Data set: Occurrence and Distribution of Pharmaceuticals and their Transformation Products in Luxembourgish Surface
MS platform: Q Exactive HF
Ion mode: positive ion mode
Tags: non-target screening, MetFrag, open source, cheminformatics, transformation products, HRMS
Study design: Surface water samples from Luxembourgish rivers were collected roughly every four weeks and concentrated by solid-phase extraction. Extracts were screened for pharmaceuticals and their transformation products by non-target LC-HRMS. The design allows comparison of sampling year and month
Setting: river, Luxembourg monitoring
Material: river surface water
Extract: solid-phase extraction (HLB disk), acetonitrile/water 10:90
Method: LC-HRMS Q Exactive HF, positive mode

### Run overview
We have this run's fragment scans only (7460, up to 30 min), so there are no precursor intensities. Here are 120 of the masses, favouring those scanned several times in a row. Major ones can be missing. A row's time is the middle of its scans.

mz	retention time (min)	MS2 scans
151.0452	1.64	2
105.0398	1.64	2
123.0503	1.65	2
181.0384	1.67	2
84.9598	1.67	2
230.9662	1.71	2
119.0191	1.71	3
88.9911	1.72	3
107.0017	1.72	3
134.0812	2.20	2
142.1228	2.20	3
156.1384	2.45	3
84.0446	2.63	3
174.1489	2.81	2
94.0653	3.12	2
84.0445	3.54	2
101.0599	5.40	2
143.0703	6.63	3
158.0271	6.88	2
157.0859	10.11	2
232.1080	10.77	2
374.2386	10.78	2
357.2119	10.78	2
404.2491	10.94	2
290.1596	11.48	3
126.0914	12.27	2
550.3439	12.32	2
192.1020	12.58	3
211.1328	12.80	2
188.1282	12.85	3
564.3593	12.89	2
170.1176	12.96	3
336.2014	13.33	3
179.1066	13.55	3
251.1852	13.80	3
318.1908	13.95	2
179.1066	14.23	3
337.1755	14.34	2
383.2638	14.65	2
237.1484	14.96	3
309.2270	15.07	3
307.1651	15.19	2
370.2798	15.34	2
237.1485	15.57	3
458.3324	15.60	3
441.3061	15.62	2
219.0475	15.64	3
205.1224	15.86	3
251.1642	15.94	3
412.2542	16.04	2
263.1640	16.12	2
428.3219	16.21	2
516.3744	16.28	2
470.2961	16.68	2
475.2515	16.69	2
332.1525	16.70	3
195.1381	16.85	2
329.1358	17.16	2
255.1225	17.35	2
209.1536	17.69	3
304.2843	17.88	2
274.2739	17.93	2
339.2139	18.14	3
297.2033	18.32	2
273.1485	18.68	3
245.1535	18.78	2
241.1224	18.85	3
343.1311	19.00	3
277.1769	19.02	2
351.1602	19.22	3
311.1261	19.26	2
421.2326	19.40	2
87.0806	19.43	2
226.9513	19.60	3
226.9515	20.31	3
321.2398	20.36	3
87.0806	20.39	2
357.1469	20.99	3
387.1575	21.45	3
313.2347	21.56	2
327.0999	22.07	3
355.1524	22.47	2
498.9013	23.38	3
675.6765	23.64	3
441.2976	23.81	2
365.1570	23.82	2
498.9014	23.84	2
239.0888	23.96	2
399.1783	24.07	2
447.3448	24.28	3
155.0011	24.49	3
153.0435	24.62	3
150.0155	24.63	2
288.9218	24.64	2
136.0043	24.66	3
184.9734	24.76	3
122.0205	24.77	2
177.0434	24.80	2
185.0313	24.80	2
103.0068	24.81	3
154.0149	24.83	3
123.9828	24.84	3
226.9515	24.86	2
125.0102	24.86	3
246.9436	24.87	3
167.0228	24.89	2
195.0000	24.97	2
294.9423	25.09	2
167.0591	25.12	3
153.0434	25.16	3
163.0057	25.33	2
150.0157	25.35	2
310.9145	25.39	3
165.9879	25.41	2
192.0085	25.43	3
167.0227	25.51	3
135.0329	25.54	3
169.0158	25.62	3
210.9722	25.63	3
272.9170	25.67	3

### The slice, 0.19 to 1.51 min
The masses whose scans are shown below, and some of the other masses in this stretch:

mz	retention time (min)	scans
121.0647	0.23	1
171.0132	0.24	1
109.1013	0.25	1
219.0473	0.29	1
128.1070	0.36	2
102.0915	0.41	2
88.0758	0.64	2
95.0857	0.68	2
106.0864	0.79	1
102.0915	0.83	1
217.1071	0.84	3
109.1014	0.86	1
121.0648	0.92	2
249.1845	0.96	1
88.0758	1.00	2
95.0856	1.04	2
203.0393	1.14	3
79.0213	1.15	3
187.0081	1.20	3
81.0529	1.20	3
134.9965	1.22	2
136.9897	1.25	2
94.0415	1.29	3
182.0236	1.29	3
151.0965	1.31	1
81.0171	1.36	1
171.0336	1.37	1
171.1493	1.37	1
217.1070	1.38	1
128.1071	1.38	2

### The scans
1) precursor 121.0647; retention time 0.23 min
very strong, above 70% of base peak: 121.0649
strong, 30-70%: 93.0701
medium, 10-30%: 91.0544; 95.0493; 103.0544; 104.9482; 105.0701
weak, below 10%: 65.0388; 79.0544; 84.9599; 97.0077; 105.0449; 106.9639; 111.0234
Ion formula C8H9O+; adduct and structure open. Estimated probability 1.00.
Peak assignments: 121.0649 C8H9O+ precursor | 103.0544 C8H7+ (loss of H2O) | 95.0493 C6H7O+ (loss of C2H2) | 93.0701 C7H9+ (loss of CO) | 91.0544 C7H7+ (loss of CH2O) | 79.0544 C6H7+ (loss of C2H2O) | 65.0388 C5H5+ (loss of C3H4O)

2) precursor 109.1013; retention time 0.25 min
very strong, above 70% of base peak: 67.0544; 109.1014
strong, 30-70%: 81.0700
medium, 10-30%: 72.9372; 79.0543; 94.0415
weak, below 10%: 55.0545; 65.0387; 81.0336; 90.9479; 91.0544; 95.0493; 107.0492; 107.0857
Ion formula C8H13+; adduct and structure open. Estimated probability 1.00.
Peak assignments: 109.1014 C8H13+ precursor | 81.0700 C6H9+ (loss of C2H4) | 79.0543 C6H7+ (loss of C2H6) | 67.0544 C5H7+ (loss of C3H6) | 55.0545 C4H7+ (loss of C4H6)

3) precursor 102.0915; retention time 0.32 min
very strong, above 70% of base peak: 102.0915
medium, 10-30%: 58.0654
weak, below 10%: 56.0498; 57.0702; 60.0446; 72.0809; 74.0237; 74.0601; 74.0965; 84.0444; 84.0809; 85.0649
Ion formula C5H12NO+; adduct and structure open. Estimated probability 1.00.
Peak assignments: 102.0915 C5H12NO+ precursor | 84.0809 C5H10N+ (loss of H2O) | 74.0965 C4H12N+ (loss of CO) | 74.0601 C3H8NO+ (loss of C2H4) | 72.0809 C4H10N+ (loss of CH2O) | 58.0654 C3H8N+ (loss of C2H4O) | 57.0702 C4H9+ (loss of CH3NO) | 56.0498 C3H6N+ (loss of C2H6O)

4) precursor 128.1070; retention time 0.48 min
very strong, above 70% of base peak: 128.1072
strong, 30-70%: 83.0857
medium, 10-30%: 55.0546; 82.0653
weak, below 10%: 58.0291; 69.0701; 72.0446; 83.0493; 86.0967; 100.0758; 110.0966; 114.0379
Ion formula C7H14NO+; adduct and structure open. Estimated probability 1.00.
Peak assignments: 128.1072 C7H14NO+ precursor | 110.0966 C7H12N+ (loss of H2O) | 100.0758 C5H10NO+ (loss of C2H4) | 86.0967 C5H12N+ (loss of C2H2O) | 83.0857 C6H11+ (loss of CH3NO) | 83.0493 C5H7O+ (loss of C2H7N) | 82.0653 C5H8N+ (loss of C2H6O) | 72.0446 C3H6NO+ (loss of C4H8) | 69.0701 C5H9+ (loss of C2H5NO) | 58.0291 C2H4NO+ (loss of C5H10) | 55.0546 C4H7+ (loss of C3H7NO)

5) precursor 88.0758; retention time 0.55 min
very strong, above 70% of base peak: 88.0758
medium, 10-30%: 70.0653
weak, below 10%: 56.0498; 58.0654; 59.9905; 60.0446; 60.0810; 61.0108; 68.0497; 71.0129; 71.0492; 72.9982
C4H10NO+; most likely C4H9NO as [M+H]+. No structure assigned. Estimated probability 1.00.
Peak assignments: 88.0758 C4H10NO+ precursor | 71.0492 C4H7O+ (loss of NH3) | 70.0653 C4H8N+ (loss of H2O) | 60.0810 C3H10N+ (loss of CO) | 60.0446 C2H6NO+ (loss of C2H4) | 58.0654 C3H8N+ (loss of CH2O) | 56.0498 C3H6N+ (loss of CH4O)
Possible structures for C4H9NO [M+H]+ (probability): 0.16 2-(1-Aziridinyl)ethanol, OCCN1CC1 | 0.03 butanal oxime, CCCC=NO | 0.03 N-propylformamide, CCCNC=O | 0.78 none of these

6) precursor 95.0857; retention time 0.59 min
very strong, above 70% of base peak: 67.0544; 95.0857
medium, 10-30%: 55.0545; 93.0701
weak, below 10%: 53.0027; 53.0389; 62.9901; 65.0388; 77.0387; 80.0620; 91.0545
Ion formula C7H11+; adduct and structure open. Estimated probability 1.00.
Peak assignments: 95.0857 C7H11+ precursor | 67.0544 C5H7+ (loss of C2H4) | 65.0388 C5H5+ (loss of C2H6) | 55.0545 C4H7+ (loss of C3H4) | 53.0389 C4H5+ (loss of C3H6)

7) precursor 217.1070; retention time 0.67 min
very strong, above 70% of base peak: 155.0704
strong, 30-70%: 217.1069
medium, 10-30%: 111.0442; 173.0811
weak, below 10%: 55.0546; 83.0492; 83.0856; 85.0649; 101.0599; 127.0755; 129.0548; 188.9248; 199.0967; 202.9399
Ion formula C10H17O5+; adduct and structure open. Estimated probability 0.99.
Peak assignments: 217.1069 C10H17O5+ precursor | 199.0967 C10H15O4+ (loss of H2O) | 173.0811 C8H13O4+ (loss of C2H4O) | 155.0704 C8H11O3+ (loss of C2H6O2) | 129.0548 C6H9O3+ (loss of C4H8O2) | 111.0442 C6H7O2+ | 101.0599 C5H9O2+ | 85.0649 C5H9O+ | 83.0856 C6H11+ | 83.0492 C5H7O+

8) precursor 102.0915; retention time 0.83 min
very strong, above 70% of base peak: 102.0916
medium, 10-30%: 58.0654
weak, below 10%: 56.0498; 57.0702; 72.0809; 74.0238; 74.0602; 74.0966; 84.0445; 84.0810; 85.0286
Ion formula C5H12NO+; adduct and structure open. Estimated probability 1.00.
Peak assignments: 102.0916 C5H12NO+ precursor | 84.0810 C5H10N+ (loss of H2O) | 74.0966 C4H12N+ (loss of CO) | 74.0602 C3H8NO+ (loss of C2H4) | 72.0809 C4H10N+ (loss of CH2O) | 58.0654 C3H8N+ (loss of C2H4O) | 57.0702 C4H9+ (loss of CH3NO) | 56.0498 C3H6N+ (loss of C2H6O)

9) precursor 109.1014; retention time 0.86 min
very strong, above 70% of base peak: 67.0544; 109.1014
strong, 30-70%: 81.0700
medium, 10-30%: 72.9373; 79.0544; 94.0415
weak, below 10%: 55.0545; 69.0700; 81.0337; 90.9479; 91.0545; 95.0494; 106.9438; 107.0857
Ion formula C8H13+; adduct and structure open. Estimated probability 1.00.
Peak assignments: 109.1014 C8H13+ precursor | 81.0700 C6H9+ (loss of C2H4) | 79.0544 C6H7+ (loss of C2H6) | 67.0544 C5H7+ (loss of C3H6) | 55.0545 C4H7+ (loss of C4H6)

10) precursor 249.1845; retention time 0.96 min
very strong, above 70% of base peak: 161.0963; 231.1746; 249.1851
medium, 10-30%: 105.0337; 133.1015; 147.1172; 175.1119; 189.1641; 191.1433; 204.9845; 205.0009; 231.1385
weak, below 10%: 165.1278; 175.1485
Ion formula C16H25O2+; adduct and structure open. Estimated probability 1.00.
Peak assignments: 249.1851 C16H25O2+ precursor | 231.1746 C16H23O+ (loss of H2O) | 191.1433 C13H19O+ (loss of C3H6O) | 189.1641 C14H21+ (loss of C2H4O2) | 175.1485 C13H19+ (loss of C3H6O2) | 175.1119 C12H15O+ (loss of C4H10O) | 165.1278 C11H17O+ (loss of C5H8O) | 161.0963 C11H13O+ (loss of C5H12O) | 147.1172 C11H15+ | 133.1015 C10H13+ | 105.0337 C7H5O+

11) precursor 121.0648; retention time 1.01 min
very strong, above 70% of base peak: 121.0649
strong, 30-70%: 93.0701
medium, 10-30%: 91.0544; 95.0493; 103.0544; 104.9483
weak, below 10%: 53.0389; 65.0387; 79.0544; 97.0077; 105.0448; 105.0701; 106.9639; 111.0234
Ion formula C8H9O+; adduct and structure open. Estimated probability 1.00.
Peak assignments: 121.0649 C8H9O+ precursor | 103.0544 C8H7+ (loss of H2O) | 95.0493 C6H7O+ (loss of C2H2) | 93.0701 C7H9+ (loss of CO) | 91.0544 C7H7+ (loss of CH2O) | 79.0544 C6H7+ (loss of C2H2O) | 65.0387 C5H5+ (loss of C3H4O) | 53.0389 C4H5+ (loss of C4H4O)

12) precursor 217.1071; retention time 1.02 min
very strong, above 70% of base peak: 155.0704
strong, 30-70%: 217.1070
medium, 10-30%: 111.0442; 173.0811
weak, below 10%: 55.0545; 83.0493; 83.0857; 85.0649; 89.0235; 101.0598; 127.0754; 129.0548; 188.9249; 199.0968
Ion formula C10H17O5+; adduct and structure open. Estimated probability 0.99.
Peak assignments: 217.1070 C10H17O5+ precursor | 199.0968 C10H15O4+ (loss of H2O) | 173.0811 C8H13O4+ (loss of C2H4O) | 155.0704 C8H11O3+ (loss of C2H6O2) | 129.0548 C6H9O3+ (loss of C4H8O2) | 127.0754 C7H11O2+ (loss of C3H6O3) | 111.0442 C6H7O2+ | 101.0598 C5H9O2+ | 85.0649 C5H9O+ | 83.0857 C6H11+ | 83.0493 C5H7O+

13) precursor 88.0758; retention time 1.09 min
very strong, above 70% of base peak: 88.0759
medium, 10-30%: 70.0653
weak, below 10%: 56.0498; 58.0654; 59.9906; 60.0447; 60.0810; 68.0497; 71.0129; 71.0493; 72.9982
C4H10NO+; most likely C4H9NO as [M+H]+. No structure assigned. Estimated probability 1.00.
Peak assignments: 88.0759 C4H10NO+ precursor | 71.0493 C4H7O+ (loss of NH3) | 70.0653 C4H8N+ (loss of H2O) | 60.0810 C3H10N+ (loss of CO) | 60.0447 C2H6NO+ (loss of C2H4) | 58.0654 C3H8N+ (loss of CH2O) | 56.0498 C3H6N+ (loss of CH4O)
Possible structures for C4H9NO [M+H]+ (probability): 0.16 2-(1-Aziridinyl)ethanol, OCCN1CC1 | 0.03 butanal oxime, CCCC=NO | 0.03 N-propylformamide, CCCNC=O | 0.78 none of these

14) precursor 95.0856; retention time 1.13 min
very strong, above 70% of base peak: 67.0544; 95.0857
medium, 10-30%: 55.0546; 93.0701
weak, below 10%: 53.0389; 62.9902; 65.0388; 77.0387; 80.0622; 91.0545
Ion formula C7H11+; adduct and structure open. Estimated probability 1.00.
Peak assignments: 95.0857 C7H11+ precursor | 67.0544 C5H7+ (loss of C2H4) | 65.0388 C5H5+ (loss of C2H6) | 55.0546 C4H7+ (loss of C3H4) | 53.0389 C4H5+ (loss of C3H6)

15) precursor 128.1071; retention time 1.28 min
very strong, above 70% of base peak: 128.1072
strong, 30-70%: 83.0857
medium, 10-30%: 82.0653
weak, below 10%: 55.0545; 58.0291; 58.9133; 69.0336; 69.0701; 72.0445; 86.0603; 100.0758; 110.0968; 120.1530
Ion formula C7H14NO+; adduct and structure open. Estimated probability 1.00.
Peak assignments: 128.1072 C7H14NO+ precursor | 110.0968 C7H12N+ (loss of H2O) | 100.0758 C5H10NO+ (loss of C2H4) | 86.0603 C4H8NO+ (loss of C3H6) | 83.0857 C6H11+ (loss of CH3NO) | 82.0653 C5H8N+ (loss of C2H6O) | 72.0445 C3H6NO+ (loss of C4H8) | 69.0701 C5H9+ (loss of C2H5NO) | 69.0336 C4H5O+ (loss of C3H9N) | 58.0291 C2H4NO+ (loss of C5H10) | 55.0545 C4H7+ (loss of C3H7NO)

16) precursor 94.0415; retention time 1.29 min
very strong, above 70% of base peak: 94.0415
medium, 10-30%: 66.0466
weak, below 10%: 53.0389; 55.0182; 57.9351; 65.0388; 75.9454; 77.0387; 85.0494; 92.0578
Losses from the precursor: CO to 66.0466. By mass alone: 77.0387 C6H5+, 65.0388 C5H5+, 55.0182 C3H3O+, 53.0389 C4H5+. Formula: undetermined. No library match.

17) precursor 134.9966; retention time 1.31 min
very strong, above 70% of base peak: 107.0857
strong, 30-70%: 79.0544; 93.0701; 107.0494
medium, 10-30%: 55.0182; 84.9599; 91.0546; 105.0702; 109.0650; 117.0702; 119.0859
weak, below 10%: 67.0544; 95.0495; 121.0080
By mass alone: 55.0182 C3H3O+. Formula: undetermined. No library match.

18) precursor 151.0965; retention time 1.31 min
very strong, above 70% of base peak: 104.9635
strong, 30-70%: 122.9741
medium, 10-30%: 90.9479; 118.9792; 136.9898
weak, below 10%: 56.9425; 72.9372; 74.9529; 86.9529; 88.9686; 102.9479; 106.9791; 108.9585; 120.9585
C6H15O4+; most likely C6H14O4 as [M+H]+. No structure assigned. Much of the strong signal is not assigned to this ion.

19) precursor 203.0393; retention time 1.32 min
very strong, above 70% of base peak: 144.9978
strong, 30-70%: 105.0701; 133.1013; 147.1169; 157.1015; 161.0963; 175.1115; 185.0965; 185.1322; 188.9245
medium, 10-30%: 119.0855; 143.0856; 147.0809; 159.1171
By mass alone: 105.0701 C8H9+. Formula: undetermined. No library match.

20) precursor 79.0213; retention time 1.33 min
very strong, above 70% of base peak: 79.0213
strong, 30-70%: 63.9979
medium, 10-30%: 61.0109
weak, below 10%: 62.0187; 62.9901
Best structure, with high confidence: Dimethyl sulfoxide, C[S+](C)[O-] (C2H6OS, [M+H]+). Estimated probability 0.90.
Peak assignments: 79.0213 C2H7OS+ precursor | 61.0109 C2H5S+ (loss of H2O)
Possible structures for C2H6OS [M+H]+ (probability): 0.90 Dimethyl sulfoxide, C[S+](C)[O-] | 0.10 none of these

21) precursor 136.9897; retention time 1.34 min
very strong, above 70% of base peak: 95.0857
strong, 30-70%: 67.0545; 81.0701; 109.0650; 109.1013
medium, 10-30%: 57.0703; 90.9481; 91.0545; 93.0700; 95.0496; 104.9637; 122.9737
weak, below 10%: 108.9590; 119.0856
Losses from the precursor: CH4O to 104.9637, C2H6O to 90.9481. Formula: undetermined. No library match.

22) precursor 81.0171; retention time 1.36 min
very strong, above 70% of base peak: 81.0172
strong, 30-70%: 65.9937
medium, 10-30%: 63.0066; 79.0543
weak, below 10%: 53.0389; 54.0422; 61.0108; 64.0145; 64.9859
Losses from the precursor: H2O to 63.0066. Formula: undetermined. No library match.

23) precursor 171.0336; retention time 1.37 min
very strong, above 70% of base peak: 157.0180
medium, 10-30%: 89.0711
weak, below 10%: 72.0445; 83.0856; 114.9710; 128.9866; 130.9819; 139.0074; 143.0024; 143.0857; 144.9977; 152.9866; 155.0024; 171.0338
Reads as calcium adduct ion (CaC7H10NNa+). Estimated probability 0.72.

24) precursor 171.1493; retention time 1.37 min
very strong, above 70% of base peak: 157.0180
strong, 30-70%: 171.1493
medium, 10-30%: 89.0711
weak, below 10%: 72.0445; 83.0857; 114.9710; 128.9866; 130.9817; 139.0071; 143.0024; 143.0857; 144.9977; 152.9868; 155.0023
Ion formula probably C9H19N2O+. Much of the strong signal is not assigned to this ion.

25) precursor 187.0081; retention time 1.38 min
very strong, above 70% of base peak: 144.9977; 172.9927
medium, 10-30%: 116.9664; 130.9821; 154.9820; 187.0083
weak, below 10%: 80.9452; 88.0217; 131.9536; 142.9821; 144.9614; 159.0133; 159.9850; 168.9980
Losses from the precursor: CH4O to 154.9820, C2H2O to 144.9977. Formula: undetermined. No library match.

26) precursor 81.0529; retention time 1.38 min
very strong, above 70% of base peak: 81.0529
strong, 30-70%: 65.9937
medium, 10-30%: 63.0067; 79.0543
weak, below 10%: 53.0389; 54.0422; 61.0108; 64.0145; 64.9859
Ion formula probably C5H6N+. What was isolated is the M+1 isotope of that ion.

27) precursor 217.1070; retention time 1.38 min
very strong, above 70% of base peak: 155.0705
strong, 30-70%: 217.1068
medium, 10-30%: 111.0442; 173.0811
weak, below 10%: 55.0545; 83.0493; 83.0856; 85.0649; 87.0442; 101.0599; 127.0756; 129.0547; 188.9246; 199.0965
[M+H]+ of C10H16O5; a weak lead is Lactone G (AA-DEG), O=C1CCCCC(=O)OCCOCCO1 or something close to it. Estimated probability 0.60.
Peak assignments: 217.1068 C10H17O5+ precursor | 199.0965 C10H15O4+ (loss of H2O) | 173.0811 C8H13O4+ (loss of C2H4O) | 155.0705 C8H11O3+ (loss of C2H6O2) | 129.0547 C6H9O3+ (loss of C4H8O2) | 111.0442 C6H7O2+ | 101.0599 C5H9O2+ | 85.0649 C5H9O+ | 83.0856 C6H11+ | 83.0493 C5H7O+ | 55.0545 C4H7+
Possible structures for C10H16O5 [M+H]+ (probability): 0.46 Lactone G (AA-DEG), O=C1CCCCC(=O)OCCOCCO1 | 0.54 none of these

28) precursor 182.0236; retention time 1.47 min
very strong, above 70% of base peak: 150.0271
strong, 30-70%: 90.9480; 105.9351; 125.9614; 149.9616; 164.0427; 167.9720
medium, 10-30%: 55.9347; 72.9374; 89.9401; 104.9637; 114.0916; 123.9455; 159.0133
Reads as iron adduct ion (FeC4H14O4+). Estimated probability 0.90.

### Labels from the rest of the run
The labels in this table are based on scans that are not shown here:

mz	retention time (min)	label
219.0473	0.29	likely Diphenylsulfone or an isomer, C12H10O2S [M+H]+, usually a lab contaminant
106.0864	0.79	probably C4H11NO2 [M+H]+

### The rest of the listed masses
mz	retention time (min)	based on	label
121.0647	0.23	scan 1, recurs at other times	C8H9O+ (perhaps background, or a peak's tail)
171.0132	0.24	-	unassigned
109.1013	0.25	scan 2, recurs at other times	C8H13+ (perhaps background, or a peak's tail)
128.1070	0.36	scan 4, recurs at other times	C7H14NO+ (perhaps background, or a peak's tail)
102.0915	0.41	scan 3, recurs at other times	C5H12NO+ (perhaps background, or a peak's tail)
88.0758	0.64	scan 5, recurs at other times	probably C4H9NO [M+H]+ (perhaps background, or a peak's tail)
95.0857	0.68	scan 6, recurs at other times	C7H11+ (perhaps background, or a peak's tail)
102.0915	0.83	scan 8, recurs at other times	C5H12NO+ (perhaps background, or a peak's tail)
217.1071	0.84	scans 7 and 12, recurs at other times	C10H17O5+ (perhaps background, or a peak's tail)
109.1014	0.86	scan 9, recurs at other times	C8H13+ (perhaps background, or a peak's tail)
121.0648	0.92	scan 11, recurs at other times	C8H9O+ (perhaps background, or a peak's tail)
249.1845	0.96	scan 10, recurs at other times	C16H25O2+ (perhaps background, or a peak's tail)
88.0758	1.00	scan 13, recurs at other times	probably C4H9NO [M+H]+ (perhaps background, or a peak's tail)
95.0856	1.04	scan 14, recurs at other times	C7H11+ (perhaps background, or a peak's tail)
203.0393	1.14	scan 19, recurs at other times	unassigned (perhaps background, or a peak's tail)
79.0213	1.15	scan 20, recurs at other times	Dimethyl sulfoxide, C2H6OS [M+H]+, usually a lab contaminant (perhaps background, or a peak's tail)
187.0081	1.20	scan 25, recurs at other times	unassigned (perhaps background, or a peak's tail)
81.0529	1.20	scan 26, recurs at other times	perhaps an isotope peak of C5H6N+ (perhaps background, or a peak's tail)
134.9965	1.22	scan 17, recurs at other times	unassigned (perhaps background, or a peak's tail)
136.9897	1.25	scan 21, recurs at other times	unassigned (perhaps background, or a peak's tail)
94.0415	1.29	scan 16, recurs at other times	unassigned (perhaps background, or a peak's tail)
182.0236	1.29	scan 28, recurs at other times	probably an iron adduct ion (perhaps background, or a peak's tail)
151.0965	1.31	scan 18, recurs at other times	probably C6H14O4 [M+H]+ (the spectrum may be mixed) (perhaps background, or a peak's tail)
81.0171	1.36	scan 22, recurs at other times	unassigned (perhaps background, or a peak's tail)
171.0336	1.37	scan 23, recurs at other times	probably a calcium adduct ion (perhaps background, or a peak's tail)
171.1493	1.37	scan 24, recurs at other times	tentatively C9H19N2O+ (the spectrum may be mixed) (perhaps background, or a peak's tail)
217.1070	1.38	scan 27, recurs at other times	tentatively Lactone G (AA-DEG) or an isomer, C10H16O5 [M+H]+, usually a lab contaminant (perhaps background, or a peak's tail)
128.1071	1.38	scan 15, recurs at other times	C7H14NO+ (perhaps background, or a peak's tail)